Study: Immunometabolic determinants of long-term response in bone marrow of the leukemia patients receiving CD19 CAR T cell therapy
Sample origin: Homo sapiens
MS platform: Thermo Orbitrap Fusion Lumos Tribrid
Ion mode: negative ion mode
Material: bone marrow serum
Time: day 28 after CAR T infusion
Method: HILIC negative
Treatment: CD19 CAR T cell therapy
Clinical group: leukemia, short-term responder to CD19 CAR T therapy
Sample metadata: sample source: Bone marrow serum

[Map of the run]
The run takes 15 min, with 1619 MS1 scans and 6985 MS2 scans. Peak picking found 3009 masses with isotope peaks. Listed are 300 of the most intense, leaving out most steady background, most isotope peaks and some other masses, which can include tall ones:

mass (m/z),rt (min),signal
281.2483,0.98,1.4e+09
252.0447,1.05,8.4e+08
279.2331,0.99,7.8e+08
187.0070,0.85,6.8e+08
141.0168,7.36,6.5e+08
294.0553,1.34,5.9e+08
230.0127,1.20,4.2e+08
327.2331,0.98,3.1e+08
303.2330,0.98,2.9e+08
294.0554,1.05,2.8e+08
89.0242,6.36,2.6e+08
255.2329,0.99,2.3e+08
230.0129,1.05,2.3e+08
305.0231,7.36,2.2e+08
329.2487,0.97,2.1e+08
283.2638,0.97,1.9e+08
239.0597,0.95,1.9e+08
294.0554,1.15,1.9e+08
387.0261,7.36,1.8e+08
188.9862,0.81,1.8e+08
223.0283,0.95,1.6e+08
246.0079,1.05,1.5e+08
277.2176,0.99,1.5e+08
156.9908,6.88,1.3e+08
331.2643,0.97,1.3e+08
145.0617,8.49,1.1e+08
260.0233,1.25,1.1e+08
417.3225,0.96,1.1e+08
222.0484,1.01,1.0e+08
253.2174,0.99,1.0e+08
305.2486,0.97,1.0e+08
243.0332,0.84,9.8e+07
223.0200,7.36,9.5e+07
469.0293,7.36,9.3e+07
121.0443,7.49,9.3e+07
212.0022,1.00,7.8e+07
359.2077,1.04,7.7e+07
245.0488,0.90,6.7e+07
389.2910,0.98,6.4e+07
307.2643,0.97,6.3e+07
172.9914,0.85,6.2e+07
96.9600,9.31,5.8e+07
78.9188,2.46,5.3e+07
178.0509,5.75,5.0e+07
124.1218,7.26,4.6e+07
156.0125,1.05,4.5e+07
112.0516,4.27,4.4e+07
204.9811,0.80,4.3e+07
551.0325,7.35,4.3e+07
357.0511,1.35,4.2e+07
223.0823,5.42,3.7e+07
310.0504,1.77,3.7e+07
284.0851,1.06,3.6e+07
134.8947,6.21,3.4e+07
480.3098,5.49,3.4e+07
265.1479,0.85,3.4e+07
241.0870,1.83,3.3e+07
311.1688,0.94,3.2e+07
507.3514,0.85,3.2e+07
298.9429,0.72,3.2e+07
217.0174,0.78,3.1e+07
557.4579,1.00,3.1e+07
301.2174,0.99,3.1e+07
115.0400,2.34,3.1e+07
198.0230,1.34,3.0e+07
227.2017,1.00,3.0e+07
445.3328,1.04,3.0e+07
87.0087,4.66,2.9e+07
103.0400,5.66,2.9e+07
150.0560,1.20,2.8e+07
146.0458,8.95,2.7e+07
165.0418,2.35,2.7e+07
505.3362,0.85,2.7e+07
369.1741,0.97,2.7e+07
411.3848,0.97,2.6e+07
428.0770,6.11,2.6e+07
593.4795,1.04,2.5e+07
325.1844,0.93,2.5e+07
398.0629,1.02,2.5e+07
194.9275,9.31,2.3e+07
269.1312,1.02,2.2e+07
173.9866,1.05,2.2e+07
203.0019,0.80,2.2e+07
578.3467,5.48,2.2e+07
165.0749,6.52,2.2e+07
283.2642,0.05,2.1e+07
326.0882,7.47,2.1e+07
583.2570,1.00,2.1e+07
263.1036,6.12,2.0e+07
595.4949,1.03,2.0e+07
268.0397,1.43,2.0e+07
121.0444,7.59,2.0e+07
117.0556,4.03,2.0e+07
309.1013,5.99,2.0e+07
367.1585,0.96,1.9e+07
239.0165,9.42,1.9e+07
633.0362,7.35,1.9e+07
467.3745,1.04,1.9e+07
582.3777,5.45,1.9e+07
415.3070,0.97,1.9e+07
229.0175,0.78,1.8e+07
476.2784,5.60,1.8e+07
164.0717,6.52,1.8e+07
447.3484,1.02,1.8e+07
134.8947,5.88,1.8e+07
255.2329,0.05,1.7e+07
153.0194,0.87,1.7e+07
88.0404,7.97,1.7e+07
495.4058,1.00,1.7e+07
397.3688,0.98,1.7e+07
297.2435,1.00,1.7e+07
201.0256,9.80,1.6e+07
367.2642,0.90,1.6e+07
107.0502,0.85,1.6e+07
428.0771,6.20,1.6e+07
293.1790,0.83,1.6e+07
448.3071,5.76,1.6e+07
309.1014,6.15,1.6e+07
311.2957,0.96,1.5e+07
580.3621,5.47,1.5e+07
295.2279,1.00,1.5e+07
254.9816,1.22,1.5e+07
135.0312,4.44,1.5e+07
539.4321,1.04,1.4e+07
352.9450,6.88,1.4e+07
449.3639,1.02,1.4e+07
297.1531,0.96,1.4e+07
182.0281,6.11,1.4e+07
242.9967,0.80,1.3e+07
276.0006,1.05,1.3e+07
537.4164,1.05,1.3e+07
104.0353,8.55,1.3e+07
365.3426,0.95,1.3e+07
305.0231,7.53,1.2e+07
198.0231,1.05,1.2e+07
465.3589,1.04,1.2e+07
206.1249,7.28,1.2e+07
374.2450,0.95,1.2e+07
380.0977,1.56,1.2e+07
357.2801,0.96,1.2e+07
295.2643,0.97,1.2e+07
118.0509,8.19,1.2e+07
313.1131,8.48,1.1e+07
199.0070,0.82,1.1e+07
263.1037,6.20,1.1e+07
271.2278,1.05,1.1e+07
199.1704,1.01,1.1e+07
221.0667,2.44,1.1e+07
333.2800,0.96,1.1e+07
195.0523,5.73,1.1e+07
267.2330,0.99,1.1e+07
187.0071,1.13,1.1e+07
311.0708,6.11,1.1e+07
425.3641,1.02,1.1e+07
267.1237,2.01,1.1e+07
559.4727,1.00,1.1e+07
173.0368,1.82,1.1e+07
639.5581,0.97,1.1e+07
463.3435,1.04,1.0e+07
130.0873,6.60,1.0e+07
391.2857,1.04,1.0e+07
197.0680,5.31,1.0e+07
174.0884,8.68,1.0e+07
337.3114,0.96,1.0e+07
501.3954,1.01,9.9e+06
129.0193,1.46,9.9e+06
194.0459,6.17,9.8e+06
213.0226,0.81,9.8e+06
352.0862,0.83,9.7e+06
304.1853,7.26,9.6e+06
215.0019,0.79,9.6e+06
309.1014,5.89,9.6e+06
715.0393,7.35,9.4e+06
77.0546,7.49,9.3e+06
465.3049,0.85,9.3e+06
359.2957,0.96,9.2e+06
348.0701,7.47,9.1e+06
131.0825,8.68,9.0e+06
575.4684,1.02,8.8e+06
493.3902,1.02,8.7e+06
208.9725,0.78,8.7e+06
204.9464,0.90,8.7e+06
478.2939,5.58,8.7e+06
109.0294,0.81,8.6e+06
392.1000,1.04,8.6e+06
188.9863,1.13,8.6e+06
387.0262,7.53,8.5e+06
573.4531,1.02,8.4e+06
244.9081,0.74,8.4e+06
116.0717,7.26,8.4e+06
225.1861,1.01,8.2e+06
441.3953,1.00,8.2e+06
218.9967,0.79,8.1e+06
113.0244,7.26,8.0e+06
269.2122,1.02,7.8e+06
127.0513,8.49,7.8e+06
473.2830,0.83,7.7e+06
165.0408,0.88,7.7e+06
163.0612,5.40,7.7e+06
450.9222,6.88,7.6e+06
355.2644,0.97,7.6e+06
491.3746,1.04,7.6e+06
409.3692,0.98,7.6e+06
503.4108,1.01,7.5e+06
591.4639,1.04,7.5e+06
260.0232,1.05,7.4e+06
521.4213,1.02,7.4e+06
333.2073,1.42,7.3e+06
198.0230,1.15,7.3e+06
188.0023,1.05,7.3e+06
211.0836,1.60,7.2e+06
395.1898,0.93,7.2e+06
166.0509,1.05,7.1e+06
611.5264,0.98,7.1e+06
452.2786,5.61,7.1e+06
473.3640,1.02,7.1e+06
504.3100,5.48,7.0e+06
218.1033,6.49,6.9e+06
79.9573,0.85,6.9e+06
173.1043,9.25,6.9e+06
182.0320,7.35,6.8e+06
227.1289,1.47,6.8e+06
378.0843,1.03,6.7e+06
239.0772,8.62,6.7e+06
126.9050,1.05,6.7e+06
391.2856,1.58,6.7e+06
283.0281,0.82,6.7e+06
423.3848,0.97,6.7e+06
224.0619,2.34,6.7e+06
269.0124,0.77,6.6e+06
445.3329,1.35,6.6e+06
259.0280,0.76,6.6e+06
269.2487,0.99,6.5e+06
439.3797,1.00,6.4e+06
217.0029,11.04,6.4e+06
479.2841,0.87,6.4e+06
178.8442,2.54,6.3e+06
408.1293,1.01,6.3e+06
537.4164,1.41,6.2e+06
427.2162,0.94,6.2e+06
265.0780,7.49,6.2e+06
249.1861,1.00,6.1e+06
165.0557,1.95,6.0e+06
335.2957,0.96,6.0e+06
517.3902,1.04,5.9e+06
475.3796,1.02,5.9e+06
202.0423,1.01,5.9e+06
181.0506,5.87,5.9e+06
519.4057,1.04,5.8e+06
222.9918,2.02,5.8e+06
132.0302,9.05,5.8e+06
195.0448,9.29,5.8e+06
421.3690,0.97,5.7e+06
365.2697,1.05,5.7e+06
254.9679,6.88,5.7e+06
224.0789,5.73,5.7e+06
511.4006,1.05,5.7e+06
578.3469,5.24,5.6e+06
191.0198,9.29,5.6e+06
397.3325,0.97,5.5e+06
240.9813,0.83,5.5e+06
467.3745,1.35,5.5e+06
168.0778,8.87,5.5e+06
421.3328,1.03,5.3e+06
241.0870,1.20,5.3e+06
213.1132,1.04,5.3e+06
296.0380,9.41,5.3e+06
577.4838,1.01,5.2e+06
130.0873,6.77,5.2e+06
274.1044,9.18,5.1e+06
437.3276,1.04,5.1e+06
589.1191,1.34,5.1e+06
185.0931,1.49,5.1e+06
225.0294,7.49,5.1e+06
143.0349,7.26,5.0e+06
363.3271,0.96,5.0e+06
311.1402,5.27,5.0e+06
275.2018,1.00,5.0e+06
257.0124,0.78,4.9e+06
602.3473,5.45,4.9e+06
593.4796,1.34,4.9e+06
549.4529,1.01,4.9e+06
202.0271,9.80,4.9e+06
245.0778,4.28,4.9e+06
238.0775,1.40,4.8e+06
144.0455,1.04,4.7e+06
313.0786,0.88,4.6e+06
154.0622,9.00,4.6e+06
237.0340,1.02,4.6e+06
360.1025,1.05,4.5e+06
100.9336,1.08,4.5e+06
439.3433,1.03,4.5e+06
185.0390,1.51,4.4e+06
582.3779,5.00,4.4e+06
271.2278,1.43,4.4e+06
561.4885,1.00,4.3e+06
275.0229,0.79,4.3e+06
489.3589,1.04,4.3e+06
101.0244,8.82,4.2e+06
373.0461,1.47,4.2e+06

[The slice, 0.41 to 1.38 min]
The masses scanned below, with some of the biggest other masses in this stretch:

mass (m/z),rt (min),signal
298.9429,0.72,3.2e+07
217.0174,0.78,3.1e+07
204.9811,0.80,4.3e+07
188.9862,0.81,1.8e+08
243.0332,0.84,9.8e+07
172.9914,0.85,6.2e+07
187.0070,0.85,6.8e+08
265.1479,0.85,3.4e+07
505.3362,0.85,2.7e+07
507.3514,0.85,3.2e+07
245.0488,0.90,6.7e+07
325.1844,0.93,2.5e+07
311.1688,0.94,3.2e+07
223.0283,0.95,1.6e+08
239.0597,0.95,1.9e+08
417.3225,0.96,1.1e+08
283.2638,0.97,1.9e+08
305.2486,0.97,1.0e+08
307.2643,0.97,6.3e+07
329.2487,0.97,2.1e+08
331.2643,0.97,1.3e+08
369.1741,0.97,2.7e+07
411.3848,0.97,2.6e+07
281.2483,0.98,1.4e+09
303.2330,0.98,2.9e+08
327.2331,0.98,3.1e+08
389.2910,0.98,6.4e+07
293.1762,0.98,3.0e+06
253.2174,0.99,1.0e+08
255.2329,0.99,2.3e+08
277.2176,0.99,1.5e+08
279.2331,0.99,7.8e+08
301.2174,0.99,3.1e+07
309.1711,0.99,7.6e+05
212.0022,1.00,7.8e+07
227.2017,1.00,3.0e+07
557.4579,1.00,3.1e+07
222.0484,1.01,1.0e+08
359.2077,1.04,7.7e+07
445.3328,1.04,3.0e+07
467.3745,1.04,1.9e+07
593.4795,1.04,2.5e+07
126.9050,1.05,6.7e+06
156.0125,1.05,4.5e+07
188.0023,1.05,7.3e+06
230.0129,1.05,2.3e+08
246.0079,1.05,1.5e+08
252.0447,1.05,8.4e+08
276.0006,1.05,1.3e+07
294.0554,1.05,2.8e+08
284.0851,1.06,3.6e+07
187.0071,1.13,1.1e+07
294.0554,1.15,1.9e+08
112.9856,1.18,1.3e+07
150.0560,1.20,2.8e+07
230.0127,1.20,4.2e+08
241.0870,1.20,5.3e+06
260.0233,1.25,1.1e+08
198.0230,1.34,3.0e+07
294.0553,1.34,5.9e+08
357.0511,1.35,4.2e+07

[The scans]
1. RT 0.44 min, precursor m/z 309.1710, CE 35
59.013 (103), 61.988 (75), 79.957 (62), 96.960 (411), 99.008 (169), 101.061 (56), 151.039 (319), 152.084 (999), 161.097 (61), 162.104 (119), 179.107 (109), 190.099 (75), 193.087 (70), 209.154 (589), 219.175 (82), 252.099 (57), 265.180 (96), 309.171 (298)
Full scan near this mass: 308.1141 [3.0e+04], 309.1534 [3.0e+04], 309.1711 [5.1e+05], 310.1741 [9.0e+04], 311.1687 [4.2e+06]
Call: Likely formula C17H26O5 ([M-H]-, ion C17H25O5-). Estimated probability 0.74.
Fragment ions: 59.013 = C2H3O2- | 99.008 = C4H3O3- | 101.061 = C5H9O2- | 151.039 = C8H7O3- | 152.084 = C9H12O2-• | 161.097 = C11H13O- | 162.104 = C11H14O-• | 179.107 = C11H15O2- | 193.087 = C11H13O3- | 209.154 = C13H21O2- | 219.175 = C15H23O- (loss of C2H2O4) | 265.180 = C16H25O3- (loss of CO2) | 309.171 = C17H25O5- (precursor)

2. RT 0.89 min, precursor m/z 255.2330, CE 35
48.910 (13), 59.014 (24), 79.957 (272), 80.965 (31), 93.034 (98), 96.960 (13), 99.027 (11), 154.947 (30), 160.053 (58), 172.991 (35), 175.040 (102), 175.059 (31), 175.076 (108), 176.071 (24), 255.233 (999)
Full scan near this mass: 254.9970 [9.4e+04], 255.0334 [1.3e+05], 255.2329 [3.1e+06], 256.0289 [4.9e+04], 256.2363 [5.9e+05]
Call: Ion formula C16H31O2-; adduct and structure open. A better scan would help confirm this.

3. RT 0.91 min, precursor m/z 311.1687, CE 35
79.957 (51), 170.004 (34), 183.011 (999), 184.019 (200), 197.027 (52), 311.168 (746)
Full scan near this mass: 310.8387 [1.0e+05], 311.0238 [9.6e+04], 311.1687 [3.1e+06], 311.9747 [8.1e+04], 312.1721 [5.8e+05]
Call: Likely formula C17H28O3S ([M-H]-, ion C17H27O3S-). Estimated probability 0.99.
Fragment ions: 183.011 = C8H7O3S- | 184.019 = C8H8O3S-• | 197.027 = C9H9O3S- | 311.168 = C17H27O3S- (precursor)
Candidates for C17H28O3S [M-H]-, with the chance of each: 4-undecan-3-ylbenzenesulfonic acid, CCCCCCCCC(CC)c1ccc(S(=O)(=O)O)cc1, p=13% | 4-undecan-6-ylbenzenesulfonic acid, CCCCCC(CCCCC)c1ccc(S(=O)(=O)O)cc1, p=11% | C11-LAS, CCCCCCC(CCCC)c1ccc(S(=O)(=O)O)cc1, p=7% | 4-undecan-2-ylbenzenesulfonic acid, CCCCCCCCCC(C)c1ccc(S(=O)(=O)O)cc1, p=7% | other, p=62%

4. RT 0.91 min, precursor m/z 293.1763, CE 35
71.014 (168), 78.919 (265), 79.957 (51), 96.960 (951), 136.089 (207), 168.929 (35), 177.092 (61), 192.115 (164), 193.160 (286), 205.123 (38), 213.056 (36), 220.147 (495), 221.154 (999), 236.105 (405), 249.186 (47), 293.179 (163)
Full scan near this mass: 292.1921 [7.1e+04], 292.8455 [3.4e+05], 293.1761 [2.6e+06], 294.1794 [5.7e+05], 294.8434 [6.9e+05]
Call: Likely CC(C)(C)C1=CC(O)(CCC(=O)O)C=C(C(C)(C)C)C1=O or a close isomer (C17H26O4, [M-H]-). Estimated probability 0.81. Likely class: Prenol lipids.
Fragment ions: 71.014 = C3H3O2- | 136.089 = C9H12O-• | 177.092 = C11H13O2- | 192.115 = C12H16O2-• | 193.160 = C13H21O- | 220.147 = C14H20O2-• | 221.154 = C14H21O2- (loss of C3H4O2) | 236.105 = C13H16O4-•
Candidates for C17H26O4 [M-H]-, with the chance of each: CC(C)(C)C1=CC(O)(CCC(=O)O)C=C(C(C)(C)C)C1=O, p=47% | other, p=53%

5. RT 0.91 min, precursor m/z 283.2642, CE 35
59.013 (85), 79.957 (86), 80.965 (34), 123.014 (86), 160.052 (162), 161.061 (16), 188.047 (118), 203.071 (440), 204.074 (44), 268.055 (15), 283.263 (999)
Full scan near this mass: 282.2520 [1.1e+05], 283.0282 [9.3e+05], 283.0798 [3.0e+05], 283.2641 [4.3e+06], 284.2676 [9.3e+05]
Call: Best ion formula, uncertain: C18H35O2-.

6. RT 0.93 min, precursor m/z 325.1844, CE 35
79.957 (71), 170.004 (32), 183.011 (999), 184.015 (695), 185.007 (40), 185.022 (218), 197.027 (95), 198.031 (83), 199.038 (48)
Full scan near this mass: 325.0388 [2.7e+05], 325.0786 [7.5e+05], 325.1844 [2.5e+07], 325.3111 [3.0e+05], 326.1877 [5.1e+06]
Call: Likely formula C18H30O3S ([M-H]-, ion C18H29O3S-). A better scan would help confirm this. Estimated probability 0.93.
Fragment ions: 183.011 = C8H7O3S- | 197.027 = C9H9O3S-
Candidates for C18H30O3S [M-H]-, with the chance of each: 4-dodecan-2-ylbenzenesulfonic acid, CCCCCCCCCCC(C)c1ccc(S(=O)(=O)O)cc1, p=22% | 4-dodecan-3-ylbenzenesulfonic acid, CCCCCCCCCC(CC)c1ccc(S(=O)(=O)O)cc1, p=21% | Dodecylbenzenesulfonic acid, CCCCCCCCCCCCc1ccc(S(=O)(=O)O)cc1, p=4% | other, p=53%

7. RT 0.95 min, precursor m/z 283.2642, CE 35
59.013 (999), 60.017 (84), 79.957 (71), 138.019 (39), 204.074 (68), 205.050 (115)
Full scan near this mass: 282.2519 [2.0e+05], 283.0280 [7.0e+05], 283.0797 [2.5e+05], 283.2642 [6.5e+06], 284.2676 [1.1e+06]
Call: Likely formula C18H36O2 ([M-H]-, ion C18H35O2-). Estimated probability 0.84.
Fragment ions: 59.013 = C2H3O2-
Candidates for C18H36O2 [M-H]-, with the chance of each: Palmityl acetate, CCCCCCCCCCCCCCCCOC(C)=O, p=16% | other, p=84%

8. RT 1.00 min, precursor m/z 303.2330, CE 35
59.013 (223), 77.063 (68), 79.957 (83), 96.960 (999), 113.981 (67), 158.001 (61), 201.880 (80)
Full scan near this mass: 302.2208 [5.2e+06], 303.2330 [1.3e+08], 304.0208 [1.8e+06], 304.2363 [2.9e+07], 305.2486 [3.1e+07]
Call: Best ion formula, uncertain: C20H31O2-. Much of the strong signal is not assigned to this ion.

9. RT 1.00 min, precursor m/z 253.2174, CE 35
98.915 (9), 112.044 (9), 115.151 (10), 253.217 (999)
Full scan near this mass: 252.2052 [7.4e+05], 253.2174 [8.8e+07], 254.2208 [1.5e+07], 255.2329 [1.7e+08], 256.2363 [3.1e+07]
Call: Best ion formula, uncertain: C16H29O2-. Possibly formed in the source.

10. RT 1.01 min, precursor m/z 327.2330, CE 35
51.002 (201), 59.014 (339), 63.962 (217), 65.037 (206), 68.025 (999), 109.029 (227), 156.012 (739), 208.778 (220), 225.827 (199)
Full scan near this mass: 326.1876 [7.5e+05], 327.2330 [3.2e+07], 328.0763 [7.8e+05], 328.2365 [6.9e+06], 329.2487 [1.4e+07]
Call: Ion formula C22H31O2-; adduct and structure open. A better scan would help confirm this. Much of the strong signal is not assigned to this ion.

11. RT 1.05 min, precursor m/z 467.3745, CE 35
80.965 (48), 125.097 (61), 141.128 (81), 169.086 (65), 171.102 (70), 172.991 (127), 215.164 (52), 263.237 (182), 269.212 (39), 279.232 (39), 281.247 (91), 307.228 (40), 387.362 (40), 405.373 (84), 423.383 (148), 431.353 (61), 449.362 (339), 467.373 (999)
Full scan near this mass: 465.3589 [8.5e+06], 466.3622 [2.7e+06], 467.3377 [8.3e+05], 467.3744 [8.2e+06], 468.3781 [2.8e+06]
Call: Likely formula C28H52O5 ([M-H]-, ion C28H51O5-). Estimated probability 0.94.
Fragment ions: 125.097 = C8H13O- | 141.128 = C9H17O- | 169.086 = C9H13O3- | 171.102 = C9H15O3- | 215.164 = C12H23O3- | 263.237 = C18H31O- | 279.232 = C18H31O2- | 281.247 = C18H33O2- | 387.362 = C27H47O- (loss of CH4O4) | 405.373 = C27H49O2- (loss of CH2O3) | 423.383 = C27H51O3- (loss of CO2) | 449.362 = C28H49O4- (loss of H2O) | 467.373 = C28H51O5- (precursor)

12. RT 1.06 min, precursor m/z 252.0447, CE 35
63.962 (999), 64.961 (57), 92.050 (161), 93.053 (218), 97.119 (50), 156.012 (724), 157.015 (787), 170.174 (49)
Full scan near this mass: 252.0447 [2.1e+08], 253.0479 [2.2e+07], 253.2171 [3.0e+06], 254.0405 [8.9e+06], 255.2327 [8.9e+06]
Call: Likely formula C10H11N3O3S ([M-H]-, ion C10H10N3O3S-). Estimated probability 1.00. Likely class: Benzene and substituted derivatives.
Fragment ions: 92.050 = C6H6N- | 156.012 = C6H6NO2S- (loss of C4H4N2O)

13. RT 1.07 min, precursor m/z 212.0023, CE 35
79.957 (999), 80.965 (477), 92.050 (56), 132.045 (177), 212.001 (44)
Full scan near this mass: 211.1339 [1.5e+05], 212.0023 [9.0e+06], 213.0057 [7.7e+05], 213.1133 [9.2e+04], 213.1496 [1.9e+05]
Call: Likely formula C8H7NO4S ([M-H]-, ion C8H6NO4S-). Estimated probability 0.98.
Fragment ions: 80.965 = HO3S- | 92.050 = C6H6N- | 132.045 = C8H6NO- (loss of SO3) | 212.001 = C8H6NO4S- (precursor)

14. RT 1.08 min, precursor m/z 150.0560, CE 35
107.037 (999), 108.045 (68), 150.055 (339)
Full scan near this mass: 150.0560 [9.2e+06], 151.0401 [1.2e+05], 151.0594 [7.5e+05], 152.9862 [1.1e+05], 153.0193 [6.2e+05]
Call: Ion formula C8H8NO2-; adduct and structure open. Estimated probability 1.00.
Fragment ions: 107.037 = C6H5NO-• | 108.045 = C6H6NO- (loss of C2H2O) | 150.055 = C8H8NO2- (precursor)

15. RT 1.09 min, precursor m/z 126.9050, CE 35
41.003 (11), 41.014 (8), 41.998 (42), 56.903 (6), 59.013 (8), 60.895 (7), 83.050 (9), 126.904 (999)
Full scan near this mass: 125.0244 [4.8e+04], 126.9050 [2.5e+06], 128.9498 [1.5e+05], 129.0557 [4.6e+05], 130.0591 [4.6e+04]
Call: Not annotated.

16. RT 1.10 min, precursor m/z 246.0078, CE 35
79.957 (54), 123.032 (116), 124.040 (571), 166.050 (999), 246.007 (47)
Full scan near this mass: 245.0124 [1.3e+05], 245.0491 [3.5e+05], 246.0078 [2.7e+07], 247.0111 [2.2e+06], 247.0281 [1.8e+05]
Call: Likely formula C8H9NO6S ([M-H]-, ion C8H8NO6S-). Estimated probability 1.00. Likely class: Organic sulfuric acids and derivatives.
Fragment ions: 123.032 = C6H5NO2-• | 124.040 = C6H6NO2- | 166.050 = C8H8NO3- (loss of SO3) | 246.007 = C8H8NO6S- (precursor)

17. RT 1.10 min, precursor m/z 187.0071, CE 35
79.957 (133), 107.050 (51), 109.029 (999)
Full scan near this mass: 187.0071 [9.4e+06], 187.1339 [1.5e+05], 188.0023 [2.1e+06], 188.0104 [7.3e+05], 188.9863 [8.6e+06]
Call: Likely formula C7H8O4S ([M-H]-, ion C7H7O4S-). Estimated probability 0.96.
Fragment ions: 107.050 = C7H7O- (loss of SO3) | 109.029 = C6H5O2- (loss of CH2O2S)
Candidates for C7H8O4S [M-H]-, with the chance of each: o-cresol sulfate, Cc1ccccc1OS(=O)(=O)O, p=6% | p-Cresol sulfate, Cc1ccc(OS(=O)(=O)O)cc1, p=5% | other, p=89%

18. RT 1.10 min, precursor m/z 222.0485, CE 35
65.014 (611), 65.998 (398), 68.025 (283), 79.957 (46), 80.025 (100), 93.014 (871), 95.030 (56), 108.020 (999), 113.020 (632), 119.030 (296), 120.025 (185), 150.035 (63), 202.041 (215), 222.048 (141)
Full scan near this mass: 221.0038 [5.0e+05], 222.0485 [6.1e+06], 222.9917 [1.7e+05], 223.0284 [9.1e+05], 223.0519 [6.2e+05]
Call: Ion formula C10H6F2N3O-; adduct and structure open. Estimated probability 1.00.
Fragment ions: 65.014 = C3HN2- | 65.998 = C3NO- | 80.025 = C3H2N3- | 95.030 = C6H4F- | 108.020 = C4H2N3O- | 113.020 = C6H3F2- | 119.030 = C8H4F- | 120.025 = C7H3FN- | 150.035 = C8H5FNO- (loss of C2HFN2) | 202.041 = C10H5FN3O- (loss of HF) | 222.048 = C10H6F2N3O- (precursor)

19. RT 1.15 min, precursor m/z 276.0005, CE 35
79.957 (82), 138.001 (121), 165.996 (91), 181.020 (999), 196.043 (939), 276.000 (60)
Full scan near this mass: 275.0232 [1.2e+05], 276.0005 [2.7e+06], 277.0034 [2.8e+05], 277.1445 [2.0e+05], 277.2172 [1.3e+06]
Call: [M-H]- of C9H11NO5S2; a weak lead is 3-(methylthio)acetaminophen sulfate, CSc1cc(NC(C)=O)ccc1OS(=O)(=O)O or something close to it. Estimated probability 0.53.
Fragment ions: 138.001 = C6H4NOS- | 165.996 = C7H4NO2S- | 181.020 = C8H7NO2S-• | 196.043 = C9H10NO2S- (loss of SO3) | 276.000 = C9H10NO5S2- (precursor)
Candidates for C9H11NO5S2 [M-H]-, with the chance of each: 3-(methylthio)acetaminophen sulfate, CSc1cc(NC(C)=O)ccc1OS(=O)(=O)O, p=40% | other, p=60%

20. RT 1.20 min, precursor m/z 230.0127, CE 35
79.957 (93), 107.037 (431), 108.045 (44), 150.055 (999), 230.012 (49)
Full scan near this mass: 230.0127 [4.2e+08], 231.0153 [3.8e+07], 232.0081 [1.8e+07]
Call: Likely Paracetamol sulfate, CC(=O)Nc1ccc(OS(=O)(=O)O)cc1 or a close isomer (C8H9NO5S, [M-H]-). Estimated probability 0.82.
Fragment ions: 107.037 = C6H5NO-• | 108.045 = C6H6NO- | 150.055 = C8H8NO2- (loss of SO3) | 230.012 = C8H8NO5S- (precursor)
Candidates for C8H9NO5S [M-H]-, with the chance of each: Paracetamol sulfate, CC(=O)Nc1ccc(OS(=O)(=O)O)cc1, p=46% | other, p=54%

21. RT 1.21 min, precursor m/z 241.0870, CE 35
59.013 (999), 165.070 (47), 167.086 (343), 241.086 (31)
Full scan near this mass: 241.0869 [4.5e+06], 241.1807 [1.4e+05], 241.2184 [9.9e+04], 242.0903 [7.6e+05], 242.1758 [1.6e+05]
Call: [M-H]- of C15H14O3, probably 2-benzhydryloxyacetic acid, O=C(O)COC(c1ccccc1)c1ccccc1. Estimated probability 0.78.
Fragment ions: 59.013 = C2H3O2- acetate or sugar cross-ring ion | 165.070 = C13H9- (piece *C(c1ccccc1)c1ccccc1) | 167.086 = C13H11- (piece *C(c1ccccc1)c1ccccc1) | 241.086 = C15H13O3- (precursor)
Candidates for C15H14O3 [M-H]-, with the chance of each: 2-benzhydryloxyacetic acid, O=C(O)COC(c1ccccc1)c1ccccc1, p=78% | other, p=22%

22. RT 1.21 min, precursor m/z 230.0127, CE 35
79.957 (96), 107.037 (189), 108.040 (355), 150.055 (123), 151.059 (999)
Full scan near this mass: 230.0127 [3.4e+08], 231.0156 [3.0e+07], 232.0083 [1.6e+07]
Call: Ion formula C8H8NO5S-; adduct and structure open. Much of the strong signal is not assigned to this ion.

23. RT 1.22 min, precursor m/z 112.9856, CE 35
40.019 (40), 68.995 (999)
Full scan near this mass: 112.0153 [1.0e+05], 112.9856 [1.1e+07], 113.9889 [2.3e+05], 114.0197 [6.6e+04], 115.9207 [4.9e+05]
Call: [M-H]- of C2HF3O2; a weak lead is Trifluoroacetic acid, O=C(O)C(F)(F)F or something close to it. Estimated probability 0.52. Likely class: Carboxylic acids and derivatives.
Fragment ions: 68.995 = CF3- (loss of CO2)
Candidates for C2HF3O2 [M-H]-, with the chance of each: Trifluoroacetic acid, O=C(O)C(F)(F)F, p=49% | other, p=51%

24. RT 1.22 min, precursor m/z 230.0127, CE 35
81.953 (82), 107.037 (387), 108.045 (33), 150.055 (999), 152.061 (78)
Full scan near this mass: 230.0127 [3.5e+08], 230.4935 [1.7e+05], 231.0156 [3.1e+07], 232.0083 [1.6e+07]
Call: Likely Paracetamol sulfate, CC(=O)Nc1ccc(OS(=O)(=O)O)cc1 or a close isomer (C8H9NO5S, [M-H]-). Estimated probability 0.81.
Fragment ions: 107.037 = C6H5NO-• | 150.055 = C8H8NO2- (loss of SO3)
Candidates for C8H9NO5S [M-H]-, with the chance of each: Paracetamol sulfate, CC(=O)Nc1ccc(OS(=O)(=O)O)cc1, p=46% | other, p=54%

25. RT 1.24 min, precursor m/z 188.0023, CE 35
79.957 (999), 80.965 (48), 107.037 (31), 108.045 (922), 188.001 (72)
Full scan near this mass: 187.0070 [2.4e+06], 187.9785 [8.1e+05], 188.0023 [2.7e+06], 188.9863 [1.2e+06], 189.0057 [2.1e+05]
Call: Likely formula C6H7NO4S ([M-H]-, ion C6H6NO4S-). A better scan would help confirm this. Estimated probability 0.92.
Fragment ions: 80.965 = HO3S- | 108.045 = C6H6NO- (loss of SO3) | 188.001 = C6H6NO4S- (precursor)
Candidates for C6H7NO4S [M-H]-, with the chance of each: 2-Aminophenyl sulfate, Nc1ccccc1OS(=O)(=O)O, p=8% | 2-aminophenol-4-sulfonic acid, Nc1cc(S(=O)(=O)O)ccc1O, p=5% | other, p=87%

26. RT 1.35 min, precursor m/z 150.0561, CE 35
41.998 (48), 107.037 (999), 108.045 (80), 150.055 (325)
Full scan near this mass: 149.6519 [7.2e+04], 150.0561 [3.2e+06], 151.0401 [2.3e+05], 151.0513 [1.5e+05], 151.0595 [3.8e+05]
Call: Appears at about the same time as scan 20, which has this ion among its fragments, so it may be a piece broken off in the ion source. Going by this scan only: Ion formula C8H8NO2-; adduct and structure open. Estimated probability 1.00.
Fragment ions: 41.998 = CNO- | 107.037 = C6H5NO-• | 108.045 = C6H6NO- (loss of C2H2O) | 150.055 = C8H8NO2- (precursor)

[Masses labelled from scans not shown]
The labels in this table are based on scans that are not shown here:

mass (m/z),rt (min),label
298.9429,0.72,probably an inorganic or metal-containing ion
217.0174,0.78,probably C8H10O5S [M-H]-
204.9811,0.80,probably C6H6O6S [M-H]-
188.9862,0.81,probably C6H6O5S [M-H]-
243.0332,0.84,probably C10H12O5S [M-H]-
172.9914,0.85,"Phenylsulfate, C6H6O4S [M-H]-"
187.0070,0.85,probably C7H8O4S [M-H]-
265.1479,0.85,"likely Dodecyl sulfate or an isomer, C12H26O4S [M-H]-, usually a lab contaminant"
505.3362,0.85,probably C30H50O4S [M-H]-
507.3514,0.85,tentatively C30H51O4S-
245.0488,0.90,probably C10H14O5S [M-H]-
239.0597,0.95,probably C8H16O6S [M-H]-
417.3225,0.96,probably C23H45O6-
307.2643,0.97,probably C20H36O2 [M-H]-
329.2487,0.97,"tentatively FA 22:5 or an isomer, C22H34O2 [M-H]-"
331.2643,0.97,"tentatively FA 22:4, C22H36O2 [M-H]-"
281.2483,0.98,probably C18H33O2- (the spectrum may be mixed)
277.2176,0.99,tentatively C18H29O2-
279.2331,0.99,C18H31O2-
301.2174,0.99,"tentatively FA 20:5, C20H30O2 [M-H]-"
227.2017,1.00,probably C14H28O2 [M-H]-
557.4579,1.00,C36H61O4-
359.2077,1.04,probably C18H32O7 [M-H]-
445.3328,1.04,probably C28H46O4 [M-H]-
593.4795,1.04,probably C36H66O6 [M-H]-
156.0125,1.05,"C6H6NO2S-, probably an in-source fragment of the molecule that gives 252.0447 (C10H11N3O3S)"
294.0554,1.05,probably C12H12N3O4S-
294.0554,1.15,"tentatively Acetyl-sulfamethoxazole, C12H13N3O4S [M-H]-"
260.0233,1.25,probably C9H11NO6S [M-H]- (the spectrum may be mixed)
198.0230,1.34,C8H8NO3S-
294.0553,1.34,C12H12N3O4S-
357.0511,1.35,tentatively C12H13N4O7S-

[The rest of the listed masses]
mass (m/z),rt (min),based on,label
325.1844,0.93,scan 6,probably C18H30O3S [M-H]-
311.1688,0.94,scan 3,probably C17H28O3S [M-H]-
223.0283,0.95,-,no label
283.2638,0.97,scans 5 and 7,probably C18H36O2 [M-H]-
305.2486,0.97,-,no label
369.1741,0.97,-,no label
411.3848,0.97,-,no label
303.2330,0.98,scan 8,tentatively C20H31O2- (the spectrum may be mixed)
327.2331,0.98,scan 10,probably C22H31O2- (the spectrum may be mixed)
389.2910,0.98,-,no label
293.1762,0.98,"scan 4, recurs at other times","likely CC(C)(C)C1=CC(O)(CCC(=O)O)C=C(C(C)(C)C)C1=O or an isomer, C17H26O4 [M-H]-, usually a lab contaminant (perhaps background, or a peak's tail)"
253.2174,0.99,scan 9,tentatively C16H29O2-
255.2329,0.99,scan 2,probably C16H31O2-
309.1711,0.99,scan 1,probably C17H26O5 [M-H]-
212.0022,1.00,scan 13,probably C8H7NO4S [M-H]-
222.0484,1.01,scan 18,C10H6F2N3O-
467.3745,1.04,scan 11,probably C28H52O5 [M-H]-
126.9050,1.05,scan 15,no label
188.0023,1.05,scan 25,probably C6H7NO4S [M-H]-
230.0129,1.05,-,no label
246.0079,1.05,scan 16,probably C8H9NO6S [M-H]-
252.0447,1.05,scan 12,probably C10H11N3O3S [M-H]-
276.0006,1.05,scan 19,"tentatively 3-(methylthio)acetaminophen sulfate or an isomer, C9H11NO5S2 [M-H]-"
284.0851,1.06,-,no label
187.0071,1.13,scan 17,probably C7H8O4S [M-H]-
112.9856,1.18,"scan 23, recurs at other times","tentatively Trifluoroacetic acid or an isomer, C2HF3O2 [M-H]-, usually a lab contaminant (perhaps background, or a peak's tail)"
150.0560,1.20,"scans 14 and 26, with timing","C8H8NO2-, probably an in-source fragment of the molecule that gives 230.0127 (likely Paracetamol sulfate or an isomer)"
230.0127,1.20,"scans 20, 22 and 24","likely Paracetamol sulfate or an isomer, C8H9NO5S [M-H]-"
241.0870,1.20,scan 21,"likely 2-benzhydryloxyacetic acid, C15H14O3 [M-H]-"

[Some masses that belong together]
- At 1.05 min, 2 masses probably come from one molecule, C10H11N3O3S: 252.0447 [M-H]- and 156.0125 fragment.
- At 1.20 min, 2 masses probably come from one molecule, likely Paracetamol sulfate or an isomer (C8H9NO5S): 230.0127 [M-H]- and 150.0560 fragment.